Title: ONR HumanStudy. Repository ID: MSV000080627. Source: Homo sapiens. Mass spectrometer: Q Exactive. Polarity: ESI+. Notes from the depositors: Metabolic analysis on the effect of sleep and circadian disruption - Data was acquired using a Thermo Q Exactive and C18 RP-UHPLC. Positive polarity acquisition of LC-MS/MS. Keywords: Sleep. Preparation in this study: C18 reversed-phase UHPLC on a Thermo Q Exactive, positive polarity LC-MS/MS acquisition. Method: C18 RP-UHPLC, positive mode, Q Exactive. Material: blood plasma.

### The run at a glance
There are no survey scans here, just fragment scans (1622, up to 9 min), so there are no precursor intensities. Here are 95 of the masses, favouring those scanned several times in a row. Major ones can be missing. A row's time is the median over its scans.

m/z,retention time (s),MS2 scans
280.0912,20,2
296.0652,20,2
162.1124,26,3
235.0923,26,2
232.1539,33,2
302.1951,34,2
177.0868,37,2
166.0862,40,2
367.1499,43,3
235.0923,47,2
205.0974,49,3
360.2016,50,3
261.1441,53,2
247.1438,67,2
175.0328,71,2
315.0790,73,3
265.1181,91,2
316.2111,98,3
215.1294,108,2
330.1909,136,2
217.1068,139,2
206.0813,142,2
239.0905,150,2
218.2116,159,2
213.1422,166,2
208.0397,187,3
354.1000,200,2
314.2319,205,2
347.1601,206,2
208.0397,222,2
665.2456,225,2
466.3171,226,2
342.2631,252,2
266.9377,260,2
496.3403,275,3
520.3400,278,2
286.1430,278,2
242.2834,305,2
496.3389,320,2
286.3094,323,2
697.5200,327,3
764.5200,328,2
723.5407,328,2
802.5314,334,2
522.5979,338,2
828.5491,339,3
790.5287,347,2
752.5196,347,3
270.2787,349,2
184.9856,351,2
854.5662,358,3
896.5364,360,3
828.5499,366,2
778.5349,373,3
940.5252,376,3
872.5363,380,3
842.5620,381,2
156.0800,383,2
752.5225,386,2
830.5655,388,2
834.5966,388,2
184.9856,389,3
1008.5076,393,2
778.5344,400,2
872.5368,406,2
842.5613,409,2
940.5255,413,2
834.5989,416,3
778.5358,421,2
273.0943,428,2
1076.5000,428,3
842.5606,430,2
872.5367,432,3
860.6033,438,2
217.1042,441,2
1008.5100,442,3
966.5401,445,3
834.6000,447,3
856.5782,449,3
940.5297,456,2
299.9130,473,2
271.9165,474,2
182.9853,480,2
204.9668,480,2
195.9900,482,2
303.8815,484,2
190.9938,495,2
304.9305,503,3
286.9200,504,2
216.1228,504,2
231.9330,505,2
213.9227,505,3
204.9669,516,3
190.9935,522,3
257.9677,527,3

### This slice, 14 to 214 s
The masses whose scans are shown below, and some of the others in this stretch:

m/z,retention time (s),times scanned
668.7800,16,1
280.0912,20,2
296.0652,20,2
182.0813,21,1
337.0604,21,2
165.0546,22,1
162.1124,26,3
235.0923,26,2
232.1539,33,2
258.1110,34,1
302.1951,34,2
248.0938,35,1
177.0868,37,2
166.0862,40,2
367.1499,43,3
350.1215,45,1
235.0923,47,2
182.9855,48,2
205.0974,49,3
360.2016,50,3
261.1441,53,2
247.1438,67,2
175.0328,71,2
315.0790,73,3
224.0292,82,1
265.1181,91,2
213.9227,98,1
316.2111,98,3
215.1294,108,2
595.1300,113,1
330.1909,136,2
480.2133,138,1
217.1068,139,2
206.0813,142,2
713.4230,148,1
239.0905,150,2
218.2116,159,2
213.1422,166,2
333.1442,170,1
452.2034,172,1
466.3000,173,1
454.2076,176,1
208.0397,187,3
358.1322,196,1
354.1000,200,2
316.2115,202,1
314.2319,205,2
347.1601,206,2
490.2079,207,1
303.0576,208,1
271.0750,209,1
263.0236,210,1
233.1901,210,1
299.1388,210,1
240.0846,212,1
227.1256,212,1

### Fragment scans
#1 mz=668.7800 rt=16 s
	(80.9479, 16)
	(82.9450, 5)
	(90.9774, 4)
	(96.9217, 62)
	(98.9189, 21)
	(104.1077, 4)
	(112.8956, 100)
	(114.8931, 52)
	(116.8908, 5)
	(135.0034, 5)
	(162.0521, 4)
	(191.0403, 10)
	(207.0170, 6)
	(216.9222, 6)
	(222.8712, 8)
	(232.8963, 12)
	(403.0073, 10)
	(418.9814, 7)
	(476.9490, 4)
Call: Reads as inorganic or metal-containing ion. (p = 0.80)

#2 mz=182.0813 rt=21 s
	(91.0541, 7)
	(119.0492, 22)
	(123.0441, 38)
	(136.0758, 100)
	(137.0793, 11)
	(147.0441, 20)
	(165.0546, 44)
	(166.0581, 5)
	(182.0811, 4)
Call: The precursor loses H3N (ammonia) to 165.0546, CH2O2 (formic acid (or H2O + CO)) to 136.0758. Characteristic ions: 136.0758 tyrosine immonium. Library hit: Tyrosine; C9H11NO3; [M+H]+; NC(Cc1ccc(O)cc1)C(=O)O. Belongs to Organic acids and derivatives > Carboxylic acids and derivatives.

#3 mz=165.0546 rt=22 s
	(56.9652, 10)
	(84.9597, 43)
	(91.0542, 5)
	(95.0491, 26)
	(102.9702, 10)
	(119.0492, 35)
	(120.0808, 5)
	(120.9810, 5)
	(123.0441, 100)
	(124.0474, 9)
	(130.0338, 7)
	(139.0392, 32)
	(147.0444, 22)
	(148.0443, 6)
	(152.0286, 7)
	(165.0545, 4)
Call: Appears at about the same time as scan 2, and the two masses fit one molecule, C9H11NO3, as [M+H]+ there and [M+H-NH3]+ here. The ion is then C9H9O3+.

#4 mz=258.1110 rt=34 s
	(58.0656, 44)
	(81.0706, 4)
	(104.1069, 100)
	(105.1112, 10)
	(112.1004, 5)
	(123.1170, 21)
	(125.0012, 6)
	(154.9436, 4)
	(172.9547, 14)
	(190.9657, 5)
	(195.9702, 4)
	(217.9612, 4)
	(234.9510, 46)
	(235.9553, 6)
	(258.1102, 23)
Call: Assigned ions: 104.1069 C5H14NO+, 81.0706 C6H9+, 58.0656 C3H8N+. Composition C8H21NO6P+; not identified further. (p = 0.99) Class: Glycerophospholipids.

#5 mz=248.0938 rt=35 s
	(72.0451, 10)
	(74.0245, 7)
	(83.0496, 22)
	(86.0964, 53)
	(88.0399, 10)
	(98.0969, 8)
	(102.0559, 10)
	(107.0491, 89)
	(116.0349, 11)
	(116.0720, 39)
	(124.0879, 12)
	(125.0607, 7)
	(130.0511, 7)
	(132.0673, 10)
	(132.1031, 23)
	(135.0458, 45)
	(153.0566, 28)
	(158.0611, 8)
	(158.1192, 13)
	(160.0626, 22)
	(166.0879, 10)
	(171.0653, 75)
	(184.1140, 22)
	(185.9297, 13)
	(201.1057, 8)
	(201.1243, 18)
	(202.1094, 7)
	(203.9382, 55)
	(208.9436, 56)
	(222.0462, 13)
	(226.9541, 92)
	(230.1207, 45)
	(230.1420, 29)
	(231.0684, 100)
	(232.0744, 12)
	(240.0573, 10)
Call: Composition C10H18NO4S+; not identified further. This scan alone may not settle the call.

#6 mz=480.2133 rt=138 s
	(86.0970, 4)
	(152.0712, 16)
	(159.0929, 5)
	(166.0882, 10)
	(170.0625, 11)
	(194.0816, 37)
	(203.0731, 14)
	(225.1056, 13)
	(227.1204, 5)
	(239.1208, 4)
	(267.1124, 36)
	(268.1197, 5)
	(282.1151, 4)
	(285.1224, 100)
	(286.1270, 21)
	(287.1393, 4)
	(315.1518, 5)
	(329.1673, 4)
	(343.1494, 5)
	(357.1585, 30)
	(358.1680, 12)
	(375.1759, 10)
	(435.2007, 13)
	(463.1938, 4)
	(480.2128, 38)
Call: Assigned ions: 285.1224 C16H17N2O3+, 194.0816 C10H12NO3+. Likely formula C26H29N3O6 ([M+H]+, ion C26H30N3O6+). (p = 0.91). Class: Tetrapyrroles and derivatives.
Structure candidates for C26H29N3O6 [M+H]+, most likely first: 0.11 C=CC1=C(C)C(=Cc2[nH]c(Cc3[nH]c(C=O)c(C)c3CCC(=O)O)c(CCC(=O)O)c2C)NC1=O; 0.09 C=CC1=C(C)C(=O)NC1=Cc1[nH]c(Cc2[nH]c(C=O)c(C)c2CCC(=O)O)c(CCC(=O)O)c1C; 0.80 something else

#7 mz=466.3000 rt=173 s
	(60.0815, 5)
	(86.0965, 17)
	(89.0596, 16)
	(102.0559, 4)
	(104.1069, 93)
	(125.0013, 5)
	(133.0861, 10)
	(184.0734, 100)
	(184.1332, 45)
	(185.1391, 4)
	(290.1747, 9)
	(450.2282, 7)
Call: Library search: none. No confident formula. Small ions: 133.0861 C6H13O3+, 104.1069 C5H14NO+, 89.0596 C4H9O2+, 86.0965 C5H12N+, 60.0815 C3H10N+. Commonly read as 104.1069 (choline), 89.0596 (polyethylene glycol unit), though other structures fit.

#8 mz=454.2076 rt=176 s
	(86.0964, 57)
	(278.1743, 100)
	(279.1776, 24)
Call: Fragment formulas: 278.1743 C16H24NO3+, 86.0964 C5H12N+. Likely formula C22H31NO9 ([M+H]+, ion C22H32NO9+). (p = 0.98). Class: Organooxygen compounds.
Structure candidates for C22H31NO9 [M+H]+, most likely first: 0.12 O=C(O)C1OC(Oc2cc(CCCCC(=O)N3CCCCC3)ccc2O)C(O)C(O)C1O (in silico); 0.10 O=C(O)C1OC(Oc2ccc(CCCCC(=O)N3CCCCC3)cc2O)C(O)C(O)C1O (in silico); 0.78 something else

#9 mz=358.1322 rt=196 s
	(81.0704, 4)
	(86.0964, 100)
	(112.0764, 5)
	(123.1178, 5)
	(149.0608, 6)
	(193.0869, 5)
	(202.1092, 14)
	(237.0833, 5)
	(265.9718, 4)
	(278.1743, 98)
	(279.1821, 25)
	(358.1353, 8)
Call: Assigned product ions: 278.1743 C16H24NO3+, 193.0869 C11H13O3+, 112.0764 C6H10NO+, 86.0964 C5H12N+, 81.0704 C6H9+. Likely formula C16H23NO6S ([M+H]+, ion C16H24NO6S+). (p = 0.96).
Structure candidates for C16H23NO6S [M+H]+, most likely first: 0.50 Desmethyltetrahydropiperine sulfate, O=C(CCCCc1ccc(O)c(OS(=O)(=O)O)c1)N1CCCCC1; 0.03 O=C(CCCCc1ccc(OS(=O)(=O)O)c(O)c1)N1CCCCC1 (in silico); 0.47 something else

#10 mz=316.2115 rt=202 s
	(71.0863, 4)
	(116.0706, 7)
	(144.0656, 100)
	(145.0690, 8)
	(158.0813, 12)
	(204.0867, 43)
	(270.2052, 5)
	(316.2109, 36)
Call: Peaks explained: 204.0867 C8H14NO5+, 158.0813 C7H12NO3+, 144.0656 C6H10NO3+, 116.0706 C5H10NO2+. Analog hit: a known compound | CCCCCC(CC)NC(CCCC(=O)O)C(=O)O | [M+H]+ | delta +42.0106 | +C2H2O. Ion C16H30NO5+, neutral C16H29NO5. The scaffold is a hypothesis.

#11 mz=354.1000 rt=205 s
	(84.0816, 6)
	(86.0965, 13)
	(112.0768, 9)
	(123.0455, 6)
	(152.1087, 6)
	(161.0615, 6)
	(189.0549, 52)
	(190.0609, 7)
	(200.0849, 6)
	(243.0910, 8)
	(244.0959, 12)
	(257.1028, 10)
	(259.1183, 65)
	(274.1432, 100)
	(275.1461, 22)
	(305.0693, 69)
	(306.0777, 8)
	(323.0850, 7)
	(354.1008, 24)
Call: Fragment formulas: 274.1432 C16H20NO3+, 189.0549 C11H9O3+. Likely formula C16H19NO6S ([M+H]+, ion C16H20NO6S+). (p = 0.98).
Structure candidates for C16H19NO6S [M+H]+, most likely first: 0.10 O=C(C=CC=Cc1ccc(O)c(OS(=O)(=O)O)c1)N1CCCCC1 (in silico); 0.90 something else

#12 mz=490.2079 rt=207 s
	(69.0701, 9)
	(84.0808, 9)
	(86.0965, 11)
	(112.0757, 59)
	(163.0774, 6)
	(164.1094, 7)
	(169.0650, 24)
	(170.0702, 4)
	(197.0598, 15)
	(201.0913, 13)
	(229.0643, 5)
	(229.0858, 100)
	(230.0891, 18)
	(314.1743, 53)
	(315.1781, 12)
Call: Peaks explained: 229.0858 C14H13O3+, 112.0757 C6H10NO+. Likely formula C25H31NO9 ([M+H]+, ion C25H32NO9+). (p = 0.89). Class: Organooxygen compounds.
Structure candidates for C25H31NO9 [M+H]+, most likely first: 0.15 COc1cc(C=CC=CC=CC(=O)N2CCCCC2)ccc1OC1OC(C(=O)O)C(O)C(O)C1O (in silico); 0.85 something else

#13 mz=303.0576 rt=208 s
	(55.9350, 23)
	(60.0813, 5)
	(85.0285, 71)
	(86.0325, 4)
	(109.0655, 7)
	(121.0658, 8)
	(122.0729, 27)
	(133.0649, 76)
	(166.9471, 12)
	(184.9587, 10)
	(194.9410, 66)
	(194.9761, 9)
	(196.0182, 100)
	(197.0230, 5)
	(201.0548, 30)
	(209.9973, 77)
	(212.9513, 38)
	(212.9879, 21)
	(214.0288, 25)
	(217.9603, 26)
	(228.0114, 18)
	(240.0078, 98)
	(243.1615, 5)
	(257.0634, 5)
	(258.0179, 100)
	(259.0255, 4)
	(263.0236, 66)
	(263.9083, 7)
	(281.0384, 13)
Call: Likely iron adduct ion: FeC11H21NO3S+. (p = 0.62)

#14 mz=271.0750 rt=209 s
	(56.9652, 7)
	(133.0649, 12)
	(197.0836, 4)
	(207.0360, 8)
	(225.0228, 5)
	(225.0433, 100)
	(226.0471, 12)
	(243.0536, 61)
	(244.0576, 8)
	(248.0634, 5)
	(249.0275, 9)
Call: Reads as siloxane background ion. (p = 0.95)

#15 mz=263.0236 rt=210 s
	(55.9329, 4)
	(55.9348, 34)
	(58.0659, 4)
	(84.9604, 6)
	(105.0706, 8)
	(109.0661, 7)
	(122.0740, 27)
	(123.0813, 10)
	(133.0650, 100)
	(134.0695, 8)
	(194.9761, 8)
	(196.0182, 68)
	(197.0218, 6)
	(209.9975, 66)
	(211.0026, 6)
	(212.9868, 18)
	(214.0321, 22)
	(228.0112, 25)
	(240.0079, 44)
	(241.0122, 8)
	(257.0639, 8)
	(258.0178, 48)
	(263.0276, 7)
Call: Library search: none. No confident formula. Small ions: 123.0813 C8H11O+, 105.0706 C8H9+.

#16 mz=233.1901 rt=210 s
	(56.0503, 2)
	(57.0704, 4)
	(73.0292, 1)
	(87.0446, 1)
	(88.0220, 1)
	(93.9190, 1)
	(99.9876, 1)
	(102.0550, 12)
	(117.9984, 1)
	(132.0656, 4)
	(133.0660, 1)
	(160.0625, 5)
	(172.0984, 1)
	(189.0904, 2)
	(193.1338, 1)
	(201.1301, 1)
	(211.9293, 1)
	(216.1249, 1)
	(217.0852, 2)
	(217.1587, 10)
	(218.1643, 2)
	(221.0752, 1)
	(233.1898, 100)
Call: Tentative composition C16H25O+. This spectrum alone may not be enough to confirm it.

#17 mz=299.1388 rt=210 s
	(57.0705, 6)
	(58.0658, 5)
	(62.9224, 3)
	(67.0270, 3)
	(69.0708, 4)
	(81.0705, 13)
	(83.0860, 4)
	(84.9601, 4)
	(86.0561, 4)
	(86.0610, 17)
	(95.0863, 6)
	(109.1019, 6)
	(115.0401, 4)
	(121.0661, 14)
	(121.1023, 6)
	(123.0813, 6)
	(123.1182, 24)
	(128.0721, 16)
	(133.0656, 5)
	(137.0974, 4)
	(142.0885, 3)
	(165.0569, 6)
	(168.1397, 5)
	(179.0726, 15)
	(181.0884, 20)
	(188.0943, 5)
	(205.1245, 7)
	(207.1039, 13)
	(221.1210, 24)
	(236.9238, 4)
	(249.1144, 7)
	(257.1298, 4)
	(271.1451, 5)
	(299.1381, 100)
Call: Tentative composition C17H19N2O3+. This scan alone may not settle the call. (p = 0.67)

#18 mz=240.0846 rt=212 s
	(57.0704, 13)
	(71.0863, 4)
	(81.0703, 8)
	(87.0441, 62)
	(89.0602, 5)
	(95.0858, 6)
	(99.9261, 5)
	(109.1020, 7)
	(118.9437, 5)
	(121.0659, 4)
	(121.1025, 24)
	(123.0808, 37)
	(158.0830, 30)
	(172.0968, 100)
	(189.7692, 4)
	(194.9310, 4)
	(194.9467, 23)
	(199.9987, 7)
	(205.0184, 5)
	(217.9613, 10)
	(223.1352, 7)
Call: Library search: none. No confident formula. Small ions: 87.0441 C4H7O2+, 81.0703 C6H9+, 57.0704 C4H9+.

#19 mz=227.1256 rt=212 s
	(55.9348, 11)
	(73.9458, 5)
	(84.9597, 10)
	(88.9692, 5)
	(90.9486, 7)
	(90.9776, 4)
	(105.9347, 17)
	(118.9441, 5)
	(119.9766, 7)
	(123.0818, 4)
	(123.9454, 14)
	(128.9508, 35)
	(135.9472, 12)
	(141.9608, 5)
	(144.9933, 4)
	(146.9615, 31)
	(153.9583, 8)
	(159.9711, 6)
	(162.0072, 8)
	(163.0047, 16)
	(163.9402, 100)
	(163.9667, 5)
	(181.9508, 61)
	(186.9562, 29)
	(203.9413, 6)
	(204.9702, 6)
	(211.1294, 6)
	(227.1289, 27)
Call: Reads as inorganic or metal-containing ion. (p = 0.80)

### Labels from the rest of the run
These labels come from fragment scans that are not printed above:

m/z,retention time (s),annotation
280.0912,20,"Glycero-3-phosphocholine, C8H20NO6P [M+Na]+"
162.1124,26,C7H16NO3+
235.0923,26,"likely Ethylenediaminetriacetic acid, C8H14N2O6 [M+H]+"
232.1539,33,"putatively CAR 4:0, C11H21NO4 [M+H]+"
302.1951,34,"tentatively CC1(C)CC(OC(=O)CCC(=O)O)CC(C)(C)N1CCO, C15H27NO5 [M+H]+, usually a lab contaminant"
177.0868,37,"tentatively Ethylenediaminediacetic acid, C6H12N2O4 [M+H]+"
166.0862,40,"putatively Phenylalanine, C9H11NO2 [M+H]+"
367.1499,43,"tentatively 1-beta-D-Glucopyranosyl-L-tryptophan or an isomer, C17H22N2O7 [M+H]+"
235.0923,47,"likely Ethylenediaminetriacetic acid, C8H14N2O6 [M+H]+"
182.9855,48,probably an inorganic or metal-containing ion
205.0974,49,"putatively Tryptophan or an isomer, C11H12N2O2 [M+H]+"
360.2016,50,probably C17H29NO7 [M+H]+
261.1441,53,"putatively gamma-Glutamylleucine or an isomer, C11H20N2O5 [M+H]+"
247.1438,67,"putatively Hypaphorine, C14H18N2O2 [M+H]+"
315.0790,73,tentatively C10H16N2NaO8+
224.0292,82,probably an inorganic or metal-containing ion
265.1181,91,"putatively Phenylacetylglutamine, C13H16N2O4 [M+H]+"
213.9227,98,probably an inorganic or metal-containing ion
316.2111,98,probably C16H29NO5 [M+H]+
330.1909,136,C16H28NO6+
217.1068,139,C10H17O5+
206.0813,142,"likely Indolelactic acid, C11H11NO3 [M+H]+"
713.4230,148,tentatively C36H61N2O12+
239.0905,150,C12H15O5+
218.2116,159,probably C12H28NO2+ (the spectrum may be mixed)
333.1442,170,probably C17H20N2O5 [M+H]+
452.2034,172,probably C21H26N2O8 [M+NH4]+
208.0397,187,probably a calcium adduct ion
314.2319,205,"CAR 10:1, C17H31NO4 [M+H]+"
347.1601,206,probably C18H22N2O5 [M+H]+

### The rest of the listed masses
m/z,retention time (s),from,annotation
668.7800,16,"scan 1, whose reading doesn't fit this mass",unassigned
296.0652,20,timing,probably [M+K]+ of the molecule that gives 280.0912 (Glycero-3-phosphocholine)
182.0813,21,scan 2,"putatively Tyrosine, C9H11NO3 [M+H]+"
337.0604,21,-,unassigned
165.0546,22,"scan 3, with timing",probably [M+H-NH3]+ of the molecule that gives 182.0813 (putatively Tyrosine)
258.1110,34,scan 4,C8H21NO6P+
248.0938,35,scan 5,probably C10H18NO4S+
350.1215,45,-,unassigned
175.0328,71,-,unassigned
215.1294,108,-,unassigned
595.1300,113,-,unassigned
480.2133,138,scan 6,probably C26H29N3O6 [M+H]+
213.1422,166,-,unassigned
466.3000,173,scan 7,unassigned
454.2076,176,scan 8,probably C22H31NO9 [M+H]+
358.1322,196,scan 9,probably C16H23NO6S [M+H]+
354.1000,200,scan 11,probably C16H19NO6S [M+H]+
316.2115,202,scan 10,probably C16H29NO5 [M+H]+
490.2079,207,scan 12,probably C25H31NO9 [M+H]+
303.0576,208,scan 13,probably an iron adduct ion
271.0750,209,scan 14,probably a siloxane background ion
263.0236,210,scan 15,unassigned
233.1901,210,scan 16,tentatively C16H25O+
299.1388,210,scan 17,tentatively C17H19N2O3+
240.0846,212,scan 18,unassigned
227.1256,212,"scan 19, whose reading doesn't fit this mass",unassigned

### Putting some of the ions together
- At 20 s, 2 masses probably come from one molecule, Glycero-3-phosphocholine (C8H20NO6P): 280.0912 [M+Na]+ and 296.0652 [M+K]+.
- At 21 s, 2 masses probably come from one molecule, putatively Tyrosine (C9H11NO3): 182.0813 [M+H]+ and 165.0546 [M+H-NH3]+.